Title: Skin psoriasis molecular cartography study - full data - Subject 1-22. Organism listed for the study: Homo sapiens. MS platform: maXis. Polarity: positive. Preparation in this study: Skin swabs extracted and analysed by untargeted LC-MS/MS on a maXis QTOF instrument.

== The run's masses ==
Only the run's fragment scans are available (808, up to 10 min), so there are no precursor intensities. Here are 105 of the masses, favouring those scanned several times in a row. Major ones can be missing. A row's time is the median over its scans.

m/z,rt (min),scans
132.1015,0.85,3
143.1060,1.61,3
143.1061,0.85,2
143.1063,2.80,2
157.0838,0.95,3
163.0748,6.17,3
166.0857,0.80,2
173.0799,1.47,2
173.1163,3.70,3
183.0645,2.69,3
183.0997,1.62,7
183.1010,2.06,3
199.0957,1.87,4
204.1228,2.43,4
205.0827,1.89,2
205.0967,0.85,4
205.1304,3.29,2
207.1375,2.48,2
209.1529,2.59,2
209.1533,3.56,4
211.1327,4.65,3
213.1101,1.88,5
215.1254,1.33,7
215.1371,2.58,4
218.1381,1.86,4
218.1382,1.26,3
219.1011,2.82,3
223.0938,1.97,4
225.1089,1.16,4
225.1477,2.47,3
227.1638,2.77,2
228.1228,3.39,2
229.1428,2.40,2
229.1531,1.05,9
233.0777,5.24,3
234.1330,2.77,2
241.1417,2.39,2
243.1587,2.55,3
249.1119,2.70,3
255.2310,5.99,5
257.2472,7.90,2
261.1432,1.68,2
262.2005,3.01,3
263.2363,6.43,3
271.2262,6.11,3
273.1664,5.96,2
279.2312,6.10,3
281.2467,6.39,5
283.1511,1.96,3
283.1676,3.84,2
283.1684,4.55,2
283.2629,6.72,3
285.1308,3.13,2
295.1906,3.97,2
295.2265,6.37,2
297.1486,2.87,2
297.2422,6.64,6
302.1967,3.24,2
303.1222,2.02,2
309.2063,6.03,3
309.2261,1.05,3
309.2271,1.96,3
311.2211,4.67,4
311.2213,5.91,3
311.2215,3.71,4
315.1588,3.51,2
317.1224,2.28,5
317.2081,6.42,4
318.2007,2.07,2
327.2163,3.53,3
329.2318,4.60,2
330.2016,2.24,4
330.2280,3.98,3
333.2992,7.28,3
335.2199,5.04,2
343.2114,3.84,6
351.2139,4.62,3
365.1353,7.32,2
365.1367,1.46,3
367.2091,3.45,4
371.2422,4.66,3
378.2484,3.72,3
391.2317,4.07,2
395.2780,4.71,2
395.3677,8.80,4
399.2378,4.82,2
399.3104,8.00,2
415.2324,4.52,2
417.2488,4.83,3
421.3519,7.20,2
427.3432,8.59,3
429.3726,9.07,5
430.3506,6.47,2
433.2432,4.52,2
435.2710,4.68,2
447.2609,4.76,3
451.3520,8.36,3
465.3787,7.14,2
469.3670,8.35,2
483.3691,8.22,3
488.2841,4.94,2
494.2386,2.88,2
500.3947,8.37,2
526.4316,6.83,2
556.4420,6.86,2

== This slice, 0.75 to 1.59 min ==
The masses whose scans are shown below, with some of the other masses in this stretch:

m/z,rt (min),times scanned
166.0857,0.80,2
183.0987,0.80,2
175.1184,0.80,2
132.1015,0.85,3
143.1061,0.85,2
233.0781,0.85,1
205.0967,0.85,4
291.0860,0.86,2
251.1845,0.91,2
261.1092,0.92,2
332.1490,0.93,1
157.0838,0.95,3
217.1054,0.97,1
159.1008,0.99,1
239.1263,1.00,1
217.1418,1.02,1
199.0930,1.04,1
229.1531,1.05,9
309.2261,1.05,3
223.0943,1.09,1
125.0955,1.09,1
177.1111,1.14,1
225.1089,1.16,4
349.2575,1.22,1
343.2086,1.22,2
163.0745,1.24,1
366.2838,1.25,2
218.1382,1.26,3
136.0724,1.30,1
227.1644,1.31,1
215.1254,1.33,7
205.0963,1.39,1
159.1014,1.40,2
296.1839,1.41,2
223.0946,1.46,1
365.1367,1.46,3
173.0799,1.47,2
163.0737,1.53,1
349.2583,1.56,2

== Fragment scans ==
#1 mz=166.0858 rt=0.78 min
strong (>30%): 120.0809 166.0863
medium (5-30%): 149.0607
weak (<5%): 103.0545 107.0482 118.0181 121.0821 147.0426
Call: Composition C9H12NO2+; not identified further. This scan alone may not settle the call. (p = 0.93).
Peak assignments:
- 103.0545: C8H7+ (loss of CH5NO2)
- 120.0809: C8H10N+ (loss of CH2O2)
- 166.0863: precursor

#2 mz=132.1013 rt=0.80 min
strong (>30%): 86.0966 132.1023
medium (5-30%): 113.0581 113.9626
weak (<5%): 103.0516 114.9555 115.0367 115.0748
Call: Likely formula C6H13NO2 ([M+H]+, ion C6H14NO2+). This scan alone may not settle the call. (p = 0.89).
Possible structures for C6H13NO2 [M+H]+ (probability):
- 14% Isoleucine, CCC(C)C(N)C(=O)O
- 3% Leucine, CC(C)CC(N)C(=O)O
- 83% not listed
Peak assignments:
- 86.0966: C5H12N+ (loss of CH2O2)
- 115.0748: C6H11O2+ (loss of NH3)
- 132.1023: precursor

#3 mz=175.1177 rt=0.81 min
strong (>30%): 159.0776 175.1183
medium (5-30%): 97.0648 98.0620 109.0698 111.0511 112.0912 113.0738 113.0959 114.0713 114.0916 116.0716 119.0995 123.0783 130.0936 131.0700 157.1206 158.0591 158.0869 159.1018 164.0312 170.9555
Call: Composition C6H15N4O2+; not identified further. This scan alone may not settle the call.

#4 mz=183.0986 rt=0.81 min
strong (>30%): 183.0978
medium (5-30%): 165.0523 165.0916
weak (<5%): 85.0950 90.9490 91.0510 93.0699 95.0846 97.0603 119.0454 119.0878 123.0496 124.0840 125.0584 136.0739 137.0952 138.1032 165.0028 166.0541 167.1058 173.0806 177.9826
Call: Unknown.

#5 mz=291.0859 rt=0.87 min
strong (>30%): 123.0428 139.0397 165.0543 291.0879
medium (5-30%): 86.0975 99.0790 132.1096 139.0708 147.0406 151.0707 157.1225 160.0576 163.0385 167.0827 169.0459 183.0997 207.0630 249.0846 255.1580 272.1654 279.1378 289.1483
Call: Composition C15H15O6+; not identified further. This scan alone may not settle the call. (p = 0.98).
Possible structures for C15H14O6 [M+H]+ (probability):
- 23% epicatechin, Oc1cc(O)c2c(c1)OC(c1ccc(O)c(O)c1)C(O)C2
- 4% 3`,4,4`,5,7-Pentahydroxyflavan, Oc1cc(O)c2c(c1)OC(c1ccc(O)c(O)c1)CC2O
- 3% Mesquitol, Oc1ccc(C2Oc3c(ccc(O)c3O)CC2O)cc1O
- 70% not listed
Peak assignments:
- 123.0428: C7H7O2+ (loss of C8H8O4)
- 139.0397: C7H7O3+ (loss of C8H8O3)
- 163.0385: C9H7O3+ (loss of C6H8O3)
- 165.0543: C9H9O3+ (loss of C6H6O3)
- 291.0879: precursor

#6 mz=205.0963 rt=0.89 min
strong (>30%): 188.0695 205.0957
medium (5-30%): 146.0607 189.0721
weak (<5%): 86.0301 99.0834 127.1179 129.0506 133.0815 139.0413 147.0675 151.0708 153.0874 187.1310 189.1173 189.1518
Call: [M+H]+ of C11H12N2O2, probably Tryptophan, NC(Cc1c[nH]c2ccccc12)C(=O)O. (p = 0.87). Class: Indoles and derivatives. This scan alone may not settle the call.
Possible structures for C11H12N2O2 [M+H]+ (probability):
- 87% Tryptophan, NC(Cc1c[nH]c2ccccc12)C(=O)O
- 13% not listed
Peak assignments:
- 146.0607: C9H8NO+ (loss of C2H5NO)
- 188.0695: C11H10NO2+ (loss of NH3)
- 205.0957: precursor

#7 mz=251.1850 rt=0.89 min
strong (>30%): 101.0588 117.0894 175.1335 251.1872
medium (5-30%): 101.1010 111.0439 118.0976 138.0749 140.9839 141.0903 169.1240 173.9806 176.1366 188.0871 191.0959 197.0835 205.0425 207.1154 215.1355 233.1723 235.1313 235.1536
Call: Low-mass fragments fit 118.0976 C4H12N3O+.

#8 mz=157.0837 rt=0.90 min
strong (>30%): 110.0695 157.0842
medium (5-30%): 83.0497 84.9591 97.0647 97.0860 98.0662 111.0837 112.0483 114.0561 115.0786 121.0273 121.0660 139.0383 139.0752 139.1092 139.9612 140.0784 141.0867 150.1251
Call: Ion formula probably C6H14NaO3+. This scan alone may not settle the call.

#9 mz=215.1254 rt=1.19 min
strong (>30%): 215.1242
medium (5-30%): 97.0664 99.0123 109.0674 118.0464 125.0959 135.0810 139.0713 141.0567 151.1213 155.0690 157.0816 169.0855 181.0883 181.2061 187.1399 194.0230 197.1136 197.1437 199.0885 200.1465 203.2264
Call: Neutral losses: H2O to 197.1136.

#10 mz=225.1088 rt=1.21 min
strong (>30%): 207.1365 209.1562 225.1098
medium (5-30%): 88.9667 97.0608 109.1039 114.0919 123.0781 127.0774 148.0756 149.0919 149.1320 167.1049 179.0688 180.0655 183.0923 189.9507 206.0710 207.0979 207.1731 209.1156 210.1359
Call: Neutral losses: H2O to 207.0979.

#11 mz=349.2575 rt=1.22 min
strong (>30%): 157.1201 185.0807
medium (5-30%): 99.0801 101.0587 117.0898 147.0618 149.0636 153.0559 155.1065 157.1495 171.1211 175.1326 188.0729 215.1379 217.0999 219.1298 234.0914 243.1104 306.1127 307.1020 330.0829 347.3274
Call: Ion formula probably C18H37O6+. (p = 0.80).
Peak assignments:
- 99.0801: C6H11O+
- 101.0587: C5H9O2+
- 117.0898: C6H13O2+
- 155.1065: C9H15O2+
- 175.1326: C9H19O3+ (loss of C9H18O3)
- 185.0807: C9H13O4+

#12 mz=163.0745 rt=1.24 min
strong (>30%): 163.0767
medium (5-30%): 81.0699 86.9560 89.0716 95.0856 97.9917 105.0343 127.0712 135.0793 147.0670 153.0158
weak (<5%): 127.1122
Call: Neutral losses: CO to 135.0793. Low-mass fragments fit 95.0856 C7H11+, 81.0699 C6H9+.

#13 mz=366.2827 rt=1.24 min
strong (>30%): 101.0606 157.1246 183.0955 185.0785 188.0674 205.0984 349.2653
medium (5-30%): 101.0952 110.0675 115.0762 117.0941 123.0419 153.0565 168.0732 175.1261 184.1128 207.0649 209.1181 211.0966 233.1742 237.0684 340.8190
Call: Low-mass fragments fit 115.0762 C6H11O2+, 101.0606 C5H9O2+.

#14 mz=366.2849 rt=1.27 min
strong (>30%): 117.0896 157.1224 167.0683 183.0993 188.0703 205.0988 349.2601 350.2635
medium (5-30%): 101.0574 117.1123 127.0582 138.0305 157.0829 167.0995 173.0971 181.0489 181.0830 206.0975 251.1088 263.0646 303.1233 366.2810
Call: Ion formula probably C18H40NO6+. This ion alone may not settle the call.

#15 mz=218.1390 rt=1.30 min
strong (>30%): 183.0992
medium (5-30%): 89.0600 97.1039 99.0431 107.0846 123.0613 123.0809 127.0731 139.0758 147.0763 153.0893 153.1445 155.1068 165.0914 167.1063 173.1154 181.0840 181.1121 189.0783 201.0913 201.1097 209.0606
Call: Composition C10H20NO4+; not identified further. This scan alone may not settle the call.

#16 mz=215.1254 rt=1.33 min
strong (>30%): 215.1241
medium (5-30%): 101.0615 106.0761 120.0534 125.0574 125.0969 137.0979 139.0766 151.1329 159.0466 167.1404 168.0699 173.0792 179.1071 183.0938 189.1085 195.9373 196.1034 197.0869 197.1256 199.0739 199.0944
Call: Neutral losses: C3H6 to 173.0792.

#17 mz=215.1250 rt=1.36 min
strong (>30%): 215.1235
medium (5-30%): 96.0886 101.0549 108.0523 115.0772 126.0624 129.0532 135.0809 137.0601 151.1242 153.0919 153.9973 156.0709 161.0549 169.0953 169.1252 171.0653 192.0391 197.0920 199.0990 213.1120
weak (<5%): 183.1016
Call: No annotation.

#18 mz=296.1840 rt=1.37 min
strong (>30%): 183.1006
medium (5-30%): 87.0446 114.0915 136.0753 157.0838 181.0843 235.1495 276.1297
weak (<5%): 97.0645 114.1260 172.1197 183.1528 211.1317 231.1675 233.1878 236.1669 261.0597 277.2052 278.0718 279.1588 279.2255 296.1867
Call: Ion formula probably C16H26NO4+. (p = 0.58).
Peak assignments:
- 87.0446: C4H7O2+
- 114.0915: C6H12NO+ (loss of C10H14O3)
- 136.0753: C8H10NO+ (loss of C8H16O3)
- 181.0843: C10H13O3+ (loss of C6H13NO)
- 183.1006: C10H15O3+ (loss of C6H11NO)
- 279.1588: C16H23O4+ (loss of NH3)
- 296.1867: precursor

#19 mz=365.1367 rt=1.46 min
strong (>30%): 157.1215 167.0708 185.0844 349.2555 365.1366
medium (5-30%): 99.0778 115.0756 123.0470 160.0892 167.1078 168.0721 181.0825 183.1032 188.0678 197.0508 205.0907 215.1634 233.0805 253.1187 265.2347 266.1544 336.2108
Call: Ion formula probably C20H22NaO5+. This ion alone may not settle the call.

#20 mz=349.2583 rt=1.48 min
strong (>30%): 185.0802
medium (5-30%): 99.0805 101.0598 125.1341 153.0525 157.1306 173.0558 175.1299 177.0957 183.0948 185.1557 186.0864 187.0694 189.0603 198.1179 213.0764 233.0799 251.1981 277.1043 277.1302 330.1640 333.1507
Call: Ion formula probably C18H37O6+. This spectrum alone may not be enough to confirm it. Much of the strong signal is not assigned to this ion.

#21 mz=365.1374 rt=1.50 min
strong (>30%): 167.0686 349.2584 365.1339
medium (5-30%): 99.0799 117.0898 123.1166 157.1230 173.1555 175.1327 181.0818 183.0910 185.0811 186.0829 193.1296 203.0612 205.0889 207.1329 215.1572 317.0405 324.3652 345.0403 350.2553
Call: Ion formula probably C20H22NaO5+. This ion alone may not settle the call.

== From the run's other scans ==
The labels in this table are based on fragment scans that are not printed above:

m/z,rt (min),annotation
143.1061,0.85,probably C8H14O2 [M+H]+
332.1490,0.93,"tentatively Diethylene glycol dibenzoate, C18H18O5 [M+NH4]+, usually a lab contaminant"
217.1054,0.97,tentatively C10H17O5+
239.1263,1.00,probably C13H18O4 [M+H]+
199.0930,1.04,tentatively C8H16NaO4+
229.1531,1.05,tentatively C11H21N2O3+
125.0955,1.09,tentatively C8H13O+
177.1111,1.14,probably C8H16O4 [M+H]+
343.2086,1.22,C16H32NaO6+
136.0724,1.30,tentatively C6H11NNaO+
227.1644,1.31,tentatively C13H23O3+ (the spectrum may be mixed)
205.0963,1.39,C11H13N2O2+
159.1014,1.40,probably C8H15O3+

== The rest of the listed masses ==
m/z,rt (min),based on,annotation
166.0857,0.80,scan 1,probably C9H12NO2+
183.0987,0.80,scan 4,unknown
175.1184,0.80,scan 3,probably C6H15N4O2+
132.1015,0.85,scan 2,probably C6H13NO2 [M+H]+
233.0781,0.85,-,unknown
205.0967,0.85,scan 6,"likely Tryptophan, C11H12N2O2 [M+H]+"
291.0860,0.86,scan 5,probably C15H15O6+
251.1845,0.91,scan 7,unknown
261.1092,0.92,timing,probably [M+Na]+ of the molecule that gives 239.1263 (C13H18O4)
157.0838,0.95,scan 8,tentatively C6H14NaO3+
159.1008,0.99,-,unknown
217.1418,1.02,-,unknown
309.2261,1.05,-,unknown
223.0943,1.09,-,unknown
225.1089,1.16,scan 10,unknown
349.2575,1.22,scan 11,tentatively C18H37O6+
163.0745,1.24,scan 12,unknown
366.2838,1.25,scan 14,tentatively C18H40NO6+
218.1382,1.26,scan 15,probably C10H20NO4+
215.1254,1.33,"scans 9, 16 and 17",unknown
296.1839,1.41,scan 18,tentatively C16H26NO4+
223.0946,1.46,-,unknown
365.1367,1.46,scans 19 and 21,tentatively C20H22NaO5+
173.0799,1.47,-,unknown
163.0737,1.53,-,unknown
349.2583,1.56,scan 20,tentatively C18H37O6+ (the spectrum may be mixed)

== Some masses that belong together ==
- At 1.00 min, 2 masses probably come from one molecule, C13H18O4: 239.1263 [M+H]+ and 261.1092 [M+Na]+.